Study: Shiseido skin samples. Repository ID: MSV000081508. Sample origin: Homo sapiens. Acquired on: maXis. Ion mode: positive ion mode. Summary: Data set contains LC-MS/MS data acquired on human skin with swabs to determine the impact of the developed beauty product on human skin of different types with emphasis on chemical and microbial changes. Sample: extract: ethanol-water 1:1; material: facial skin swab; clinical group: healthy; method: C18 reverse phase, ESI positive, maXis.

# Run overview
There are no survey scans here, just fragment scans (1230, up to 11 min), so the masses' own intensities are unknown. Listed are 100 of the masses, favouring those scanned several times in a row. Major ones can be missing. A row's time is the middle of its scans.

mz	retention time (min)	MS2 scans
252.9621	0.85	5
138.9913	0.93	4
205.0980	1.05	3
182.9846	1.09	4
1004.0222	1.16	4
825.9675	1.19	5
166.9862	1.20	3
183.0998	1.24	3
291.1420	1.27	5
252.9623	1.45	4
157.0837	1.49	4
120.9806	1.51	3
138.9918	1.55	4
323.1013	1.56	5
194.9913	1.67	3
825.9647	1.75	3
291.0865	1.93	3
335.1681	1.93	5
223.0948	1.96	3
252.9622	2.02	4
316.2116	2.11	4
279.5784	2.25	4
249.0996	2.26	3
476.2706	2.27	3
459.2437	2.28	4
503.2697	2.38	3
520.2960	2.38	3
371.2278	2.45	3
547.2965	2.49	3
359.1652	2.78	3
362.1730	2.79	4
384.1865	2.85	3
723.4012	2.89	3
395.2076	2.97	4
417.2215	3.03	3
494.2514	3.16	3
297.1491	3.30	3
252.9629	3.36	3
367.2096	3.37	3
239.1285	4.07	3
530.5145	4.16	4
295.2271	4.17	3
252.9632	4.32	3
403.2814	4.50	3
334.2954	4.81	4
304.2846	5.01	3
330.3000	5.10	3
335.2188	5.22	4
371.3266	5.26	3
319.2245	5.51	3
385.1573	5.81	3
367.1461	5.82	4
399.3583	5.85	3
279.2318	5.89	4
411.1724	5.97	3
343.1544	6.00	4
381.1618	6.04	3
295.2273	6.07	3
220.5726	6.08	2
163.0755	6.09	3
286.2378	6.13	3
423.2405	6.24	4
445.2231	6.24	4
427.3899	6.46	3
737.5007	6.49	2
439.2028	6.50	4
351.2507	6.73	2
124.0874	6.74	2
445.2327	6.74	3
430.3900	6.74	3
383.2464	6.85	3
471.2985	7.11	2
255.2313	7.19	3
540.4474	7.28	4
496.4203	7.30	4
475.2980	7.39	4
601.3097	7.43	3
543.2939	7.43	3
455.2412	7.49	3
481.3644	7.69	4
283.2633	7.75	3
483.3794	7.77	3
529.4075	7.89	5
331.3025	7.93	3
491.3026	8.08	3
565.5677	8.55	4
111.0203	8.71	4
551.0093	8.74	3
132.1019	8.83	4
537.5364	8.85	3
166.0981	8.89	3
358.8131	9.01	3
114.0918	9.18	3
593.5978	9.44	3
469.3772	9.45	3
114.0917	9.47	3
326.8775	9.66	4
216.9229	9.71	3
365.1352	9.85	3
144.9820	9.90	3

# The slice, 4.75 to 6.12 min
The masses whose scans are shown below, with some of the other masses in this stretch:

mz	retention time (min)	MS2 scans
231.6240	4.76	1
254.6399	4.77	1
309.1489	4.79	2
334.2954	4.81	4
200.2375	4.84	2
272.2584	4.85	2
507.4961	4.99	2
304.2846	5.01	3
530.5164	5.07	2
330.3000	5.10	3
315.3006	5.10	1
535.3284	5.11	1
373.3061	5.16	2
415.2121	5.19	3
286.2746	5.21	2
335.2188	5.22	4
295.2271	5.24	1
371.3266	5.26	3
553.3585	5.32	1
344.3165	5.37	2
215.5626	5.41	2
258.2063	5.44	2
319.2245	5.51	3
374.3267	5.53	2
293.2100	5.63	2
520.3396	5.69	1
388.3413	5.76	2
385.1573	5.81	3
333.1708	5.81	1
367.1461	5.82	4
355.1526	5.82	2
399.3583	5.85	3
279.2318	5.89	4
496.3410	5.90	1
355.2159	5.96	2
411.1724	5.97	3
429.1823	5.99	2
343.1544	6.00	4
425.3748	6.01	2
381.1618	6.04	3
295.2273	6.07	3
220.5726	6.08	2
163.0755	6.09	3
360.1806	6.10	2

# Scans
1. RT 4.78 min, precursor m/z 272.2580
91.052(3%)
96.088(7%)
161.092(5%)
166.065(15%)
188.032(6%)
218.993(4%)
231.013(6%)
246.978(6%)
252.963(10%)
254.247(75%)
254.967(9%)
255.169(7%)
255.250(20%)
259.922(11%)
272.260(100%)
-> The ion is C16H34NO2+.
Peaks:
  254.247 = C16H32NO+ (loss of H2O)
  272.260 = precursor

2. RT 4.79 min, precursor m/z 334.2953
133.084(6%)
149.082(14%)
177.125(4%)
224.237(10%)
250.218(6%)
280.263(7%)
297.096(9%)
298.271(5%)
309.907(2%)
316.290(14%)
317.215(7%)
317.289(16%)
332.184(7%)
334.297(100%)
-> Ion formula probably C18H40NO4+. A better scan would help confirm this.

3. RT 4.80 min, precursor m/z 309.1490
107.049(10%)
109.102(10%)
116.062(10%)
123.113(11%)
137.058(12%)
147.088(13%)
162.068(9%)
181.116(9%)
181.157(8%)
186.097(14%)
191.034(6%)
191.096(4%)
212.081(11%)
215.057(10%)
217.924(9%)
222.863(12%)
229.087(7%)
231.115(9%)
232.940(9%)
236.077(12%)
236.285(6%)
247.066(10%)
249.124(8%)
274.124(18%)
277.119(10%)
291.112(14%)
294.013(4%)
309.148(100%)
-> Ion formula probably C20H21O3+. A better scan would help confirm this.

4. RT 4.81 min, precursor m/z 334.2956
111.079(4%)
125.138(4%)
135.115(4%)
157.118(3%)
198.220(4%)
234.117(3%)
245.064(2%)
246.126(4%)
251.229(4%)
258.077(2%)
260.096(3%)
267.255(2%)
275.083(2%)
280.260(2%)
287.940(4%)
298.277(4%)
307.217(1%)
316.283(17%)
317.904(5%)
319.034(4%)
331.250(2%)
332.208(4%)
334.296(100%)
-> Ion formula probably C18H40NO4+. A better scan would help confirm this.

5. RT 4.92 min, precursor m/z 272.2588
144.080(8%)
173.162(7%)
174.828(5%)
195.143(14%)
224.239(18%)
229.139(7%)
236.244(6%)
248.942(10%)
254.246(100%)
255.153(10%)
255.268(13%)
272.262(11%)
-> Ion formula probably C16H34NO2+. A better scan would help confirm this.
Peaks:
  224.239 = C15H30N+ (loss of CH4O2)
  254.246 = C16H32NO+ (loss of H2O)
Ranked candidates for C16H33NO2 [M+H]+:
  3-dehydrohexadecasphinganine, CCCCCCCCCCCCCC(=O)C(N)CO, p=7%
  9-hydroxyhexadecanamide, CCCCCCCC(O)CCCCCCCC(N)=O, p=5%
  not listed, p=88%

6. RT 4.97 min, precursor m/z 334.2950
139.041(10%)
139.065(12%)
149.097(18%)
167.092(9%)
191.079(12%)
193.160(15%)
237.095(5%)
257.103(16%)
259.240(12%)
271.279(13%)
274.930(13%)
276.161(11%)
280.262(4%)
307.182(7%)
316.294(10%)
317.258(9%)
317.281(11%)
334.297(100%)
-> Ion formula probably C18H40NO4+. A better scan would help confirm this.

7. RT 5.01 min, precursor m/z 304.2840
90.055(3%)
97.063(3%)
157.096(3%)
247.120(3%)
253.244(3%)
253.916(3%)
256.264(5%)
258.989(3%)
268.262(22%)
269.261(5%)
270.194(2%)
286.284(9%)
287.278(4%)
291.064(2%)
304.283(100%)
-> Ion formula probably C17H38NO3+. A better scan would help confirm this.

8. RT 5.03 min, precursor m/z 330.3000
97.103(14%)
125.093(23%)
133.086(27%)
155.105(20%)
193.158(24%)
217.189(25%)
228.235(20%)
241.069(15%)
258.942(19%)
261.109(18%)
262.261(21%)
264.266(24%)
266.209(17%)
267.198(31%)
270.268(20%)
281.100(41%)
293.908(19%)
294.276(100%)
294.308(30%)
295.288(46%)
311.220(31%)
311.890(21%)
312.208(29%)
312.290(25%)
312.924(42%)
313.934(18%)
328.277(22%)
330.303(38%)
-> Ion formula probably C19H40NO3+. Much of the strong signal is not assigned to this ion.

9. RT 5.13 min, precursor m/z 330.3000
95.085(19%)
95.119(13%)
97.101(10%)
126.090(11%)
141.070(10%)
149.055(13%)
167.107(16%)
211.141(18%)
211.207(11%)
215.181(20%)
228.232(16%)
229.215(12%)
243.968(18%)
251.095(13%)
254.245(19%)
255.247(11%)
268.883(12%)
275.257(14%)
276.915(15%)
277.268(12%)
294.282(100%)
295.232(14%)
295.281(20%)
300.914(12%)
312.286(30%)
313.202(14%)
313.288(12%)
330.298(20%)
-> Ion formula probably C19H40NO3+.

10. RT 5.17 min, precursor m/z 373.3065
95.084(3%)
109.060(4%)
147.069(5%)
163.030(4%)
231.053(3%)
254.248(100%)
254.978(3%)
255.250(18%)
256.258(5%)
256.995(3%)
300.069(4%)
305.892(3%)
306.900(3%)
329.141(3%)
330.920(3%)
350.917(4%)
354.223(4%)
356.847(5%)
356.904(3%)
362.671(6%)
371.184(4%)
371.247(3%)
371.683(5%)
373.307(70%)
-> [M+H]+ of C20H40N2O4; a weak lead is CCCCCCCCCCCCCC(=O)NCCN(CCO)CC(=O)O or something close to it. A better scan would help confirm this.
Peaks:
  109.060 = C2H9N2O3+
  254.248 = C16H32NO+ (loss of C4H9NO3)
  373.307 = precursor

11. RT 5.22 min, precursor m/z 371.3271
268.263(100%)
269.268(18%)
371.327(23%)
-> Ion formula probably C21H43N2O3+.
Peaks:
  268.263 = C17H34NO+ (loss of C4H9NO2)
  371.327 = precursor

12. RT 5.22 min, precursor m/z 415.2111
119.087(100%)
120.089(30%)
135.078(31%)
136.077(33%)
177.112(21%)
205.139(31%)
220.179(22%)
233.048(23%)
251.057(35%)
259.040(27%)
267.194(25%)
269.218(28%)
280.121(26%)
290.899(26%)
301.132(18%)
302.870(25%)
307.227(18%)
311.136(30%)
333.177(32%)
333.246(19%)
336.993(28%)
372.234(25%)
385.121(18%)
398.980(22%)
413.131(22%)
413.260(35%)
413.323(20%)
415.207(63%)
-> Ion formula probably C24H31O6+. A better scan would help confirm this. Much of the strong signal is not assigned to this ion.

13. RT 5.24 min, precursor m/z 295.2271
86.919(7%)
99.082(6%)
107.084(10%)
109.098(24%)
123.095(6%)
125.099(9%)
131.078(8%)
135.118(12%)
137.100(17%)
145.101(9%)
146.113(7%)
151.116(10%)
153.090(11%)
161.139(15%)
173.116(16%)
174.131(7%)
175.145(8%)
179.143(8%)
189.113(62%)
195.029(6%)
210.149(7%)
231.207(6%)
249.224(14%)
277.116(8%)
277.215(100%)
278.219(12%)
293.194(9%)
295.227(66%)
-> The ion is C18H31O3+.
Peaks:
  99.082 = C6H11O+ (loss of C12H20O2)
  135.118 = C10H15+ (loss of C8H16O3)
  145.101 = C11H13+
  153.090 = C9H13O2+ (loss of C9H18O)
  173.116 = C9H17O3+ (loss of C9H14)
  179.143 = C12H19O+ (loss of C6H12O2)
  249.224 = C17H29O+ (loss of CH2O2)
  277.215 = C18H29O2+ (loss of H2O)
  295.227 = precursor

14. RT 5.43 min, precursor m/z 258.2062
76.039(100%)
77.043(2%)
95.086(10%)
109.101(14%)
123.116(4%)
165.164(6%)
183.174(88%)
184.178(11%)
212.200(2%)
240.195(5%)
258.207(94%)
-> Level 3: C14H27NO3 | [M+H]+ | N-Lauroylglycine or isomer | CCCCCCCCCCCC(=O)NCC(=O)O Chain, branch and double-bond positions are not determined. (Organic acids and derivatives / Carboxylic acids and derivatives).
Peaks:
  76.039 = C2H6NO2+ (loss of C12H22O)
  95.086 = C7H11+ (loss of C7H17NO3)
  109.101 = C8H13+ (loss of C6H15NO3)
  123.116 = C9H15+ (loss of C5H13NO3)
  183.174 = C12H23O+ (loss of C2H5NO2)
  258.207 = precursor

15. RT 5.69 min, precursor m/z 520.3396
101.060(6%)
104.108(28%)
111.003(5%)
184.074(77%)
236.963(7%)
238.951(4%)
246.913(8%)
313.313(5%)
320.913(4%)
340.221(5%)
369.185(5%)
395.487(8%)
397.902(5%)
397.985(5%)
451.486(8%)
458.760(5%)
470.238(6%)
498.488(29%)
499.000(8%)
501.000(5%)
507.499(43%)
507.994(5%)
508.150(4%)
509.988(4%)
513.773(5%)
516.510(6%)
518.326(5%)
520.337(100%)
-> Lipid: LPC 18:2 (C26H50NO7P, [M+H]+).
Peaks:
  101.060 = C5H9O2+
  104.108 = C5H14NO+
  313.313 = C20H41O2+
  340.221 = C15H35NO5P+ (loss of C11H16O2)
  520.337 = precursor

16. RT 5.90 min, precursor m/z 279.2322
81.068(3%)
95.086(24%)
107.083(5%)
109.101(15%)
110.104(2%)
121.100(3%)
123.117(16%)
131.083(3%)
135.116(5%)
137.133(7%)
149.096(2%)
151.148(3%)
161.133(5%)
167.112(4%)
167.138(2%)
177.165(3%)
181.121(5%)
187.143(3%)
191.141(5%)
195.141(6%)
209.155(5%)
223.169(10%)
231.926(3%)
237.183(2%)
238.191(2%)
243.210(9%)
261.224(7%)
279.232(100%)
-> The ion is C18H31O2+.
Peaks:
  81.068 = C6H9+ (loss of C12H22O2)
  95.086 = C7H11+ (loss of C11H20O2)
  109.101 = C8H13+ (loss of C10H18O2)
  121.100 = C9H13+ (loss of C9H18O2)
  123.117 = C9H15+ (loss of C9H16O2)
  135.116 = C10H15+ (loss of C8H16O2)
  137.133 = C10H17+ (loss of C8H14O2)
  149.096 = C10H13O+ (loss of C8H18O)
  151.148 = C11H19+ (loss of C7H12O2)
  161.133 = C12H17+ (loss of C6H14O2)
  177.165 = C13H21+ (loss of C5H10O2)
  181.121 = C11H17O2+ (loss of C7H14)
  191.141 = C13H19O+ (loss of C5H12O)
  209.155 = C13H21O2+ (loss of C5H10)
  223.169 = C14H23O2+ (loss of C4H8)
  237.183 = C15H25O2+ (loss of C3H6)
  243.210 = C18H27+ (loss of 2 H2O)
  261.224 = C18H29O+ (loss of H2O)
  279.232 = precursor

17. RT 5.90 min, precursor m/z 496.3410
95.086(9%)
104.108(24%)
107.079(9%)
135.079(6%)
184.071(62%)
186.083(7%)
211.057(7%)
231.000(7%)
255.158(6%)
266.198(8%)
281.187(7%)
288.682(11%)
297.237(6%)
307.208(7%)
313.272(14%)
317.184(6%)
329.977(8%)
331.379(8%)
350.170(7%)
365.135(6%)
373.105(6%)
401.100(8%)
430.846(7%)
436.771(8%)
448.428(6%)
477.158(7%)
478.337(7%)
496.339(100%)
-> [M+H]+ of LPC 16:0, C24H50NO7P (rule-based lipid annotation).
Peaks:
  95.086 = C7H11+
  104.108 = C5H14NO+
  135.079 = C9H11O+
  255.158 = C14H23O4+
  281.187 = C13H30O4P+
  313.272 = C19H37O3+ (loss of C5H14NO4P)
  496.339 = precursor

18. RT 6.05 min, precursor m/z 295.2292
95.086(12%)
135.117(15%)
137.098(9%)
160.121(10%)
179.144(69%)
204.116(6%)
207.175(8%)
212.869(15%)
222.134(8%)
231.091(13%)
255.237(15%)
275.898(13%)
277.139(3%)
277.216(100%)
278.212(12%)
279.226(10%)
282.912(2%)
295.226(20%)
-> Ion C18H31O3+, likely [M+H]+ of C18H30O3; structure open.
Peaks:
  95.086 = C7H11+
  135.117 = C10H15+ (loss of C8H16O3)
  137.098 = C9H13O+ (loss of C9H18O2)
  179.144 = C12H19O+ (loss of C6H12O2)
  207.175 = C14H23O+ (loss of C4H8O2)
  277.216 = C18H29O2+ (loss of H2O)
  295.226 = precursor

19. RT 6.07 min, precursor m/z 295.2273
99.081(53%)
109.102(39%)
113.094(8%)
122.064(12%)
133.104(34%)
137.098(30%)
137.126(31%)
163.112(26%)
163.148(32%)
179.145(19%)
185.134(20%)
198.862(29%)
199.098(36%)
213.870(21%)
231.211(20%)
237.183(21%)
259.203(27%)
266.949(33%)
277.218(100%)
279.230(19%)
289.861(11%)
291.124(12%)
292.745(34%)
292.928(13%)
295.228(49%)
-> The ion is C18H31O3+.
Peaks:
  99.081 = C6H11O+ (loss of C12H20O2)
  109.102 = C8H13+ (loss of C10H18O3)
  137.098 = C9H13O+ (loss of C9H18O2)
  163.112 = C11H15O+ (loss of C7H16O2)
  163.148 = C12H19+ (loss of C6H12O3)
  179.145 = C12H19O+ (loss of C6H12O2)
  231.211 = C17H27+ (loss of CH2O2 + H2O)
  237.183 = C15H25O2+ (loss of C3H6O)
  259.203 = C18H27O+ (loss of 2 H2O)
  277.218 = C18H29O2+ (loss of H2O)
  295.228 = precursor

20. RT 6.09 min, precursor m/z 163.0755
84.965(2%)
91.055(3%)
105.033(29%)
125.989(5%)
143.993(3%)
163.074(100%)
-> The ion is C10H11O2+. May be an in-source fragment.
Peaks:
  91.055 = C7H7+ (loss of C3H4O2)
  105.033 = C7H5O+ (loss of C3H6O)
  163.074 = precursor

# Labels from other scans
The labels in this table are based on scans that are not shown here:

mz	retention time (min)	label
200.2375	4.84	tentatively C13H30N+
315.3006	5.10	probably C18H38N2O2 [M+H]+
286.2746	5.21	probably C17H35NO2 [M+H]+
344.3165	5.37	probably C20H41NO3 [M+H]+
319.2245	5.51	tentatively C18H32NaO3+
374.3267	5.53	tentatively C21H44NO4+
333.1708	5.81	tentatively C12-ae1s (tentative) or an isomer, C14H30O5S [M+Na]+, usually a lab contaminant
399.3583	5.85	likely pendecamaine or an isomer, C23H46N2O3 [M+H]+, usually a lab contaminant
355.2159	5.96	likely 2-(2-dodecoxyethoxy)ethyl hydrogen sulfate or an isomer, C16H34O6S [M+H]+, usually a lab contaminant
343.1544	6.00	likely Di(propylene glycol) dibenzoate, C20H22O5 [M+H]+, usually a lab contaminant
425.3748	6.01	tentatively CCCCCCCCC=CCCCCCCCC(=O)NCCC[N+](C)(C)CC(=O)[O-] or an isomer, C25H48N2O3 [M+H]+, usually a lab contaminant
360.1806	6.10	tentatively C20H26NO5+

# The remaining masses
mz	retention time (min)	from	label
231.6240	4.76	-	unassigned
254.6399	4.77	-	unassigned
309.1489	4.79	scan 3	tentatively C20H21O3+
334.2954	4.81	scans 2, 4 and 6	tentatively C18H40NO4+
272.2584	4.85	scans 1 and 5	C16H34NO2+
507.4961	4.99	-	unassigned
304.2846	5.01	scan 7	tentatively C17H38NO3+
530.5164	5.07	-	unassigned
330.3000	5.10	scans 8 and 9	tentatively C19H40NO3+ (the spectrum may be mixed)
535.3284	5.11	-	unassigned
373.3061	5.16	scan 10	tentatively CCCCCCCCCCCCCC(=O)NCCN(CCO)CC(=O)O or an isomer, C20H40N2O4 [M+H]+, usually a lab contaminant
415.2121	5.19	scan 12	tentatively C24H31O6+ (the spectrum may be mixed)
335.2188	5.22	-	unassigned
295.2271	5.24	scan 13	C18H31O3+
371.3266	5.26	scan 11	tentatively C21H43N2O3+
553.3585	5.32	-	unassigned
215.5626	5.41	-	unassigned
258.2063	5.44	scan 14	tentatively N-Lauroylglycine or an isomer, C14H27NO3 [M+H]+
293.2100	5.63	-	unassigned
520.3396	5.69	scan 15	LPC 18:2, C26H50NO7P [M+H]+
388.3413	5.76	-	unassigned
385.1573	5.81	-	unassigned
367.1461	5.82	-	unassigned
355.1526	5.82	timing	probably [M+2Na-H]+ of the molecule that gives 333.1708 (tentatively C12-ae1s (tentative) or an isomer), usually a lab contaminant
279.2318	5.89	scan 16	C18H31O2+
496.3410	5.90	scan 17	LPC 16:0, C24H50NO7P [M+H]+
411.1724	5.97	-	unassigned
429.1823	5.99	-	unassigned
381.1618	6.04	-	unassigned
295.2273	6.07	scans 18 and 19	probably C18H30O3 [M+H]+
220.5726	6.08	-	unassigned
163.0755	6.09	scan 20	C10H11O2+

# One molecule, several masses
- At 5.81 min, 2 masses probably come from one molecule, tentatively C12-ae1s (tentative) or an isomer (C14H30O5S), usually a lab contaminant: 333.1708 [M+Na]+ and 355.1526 [M+2Na-H]+.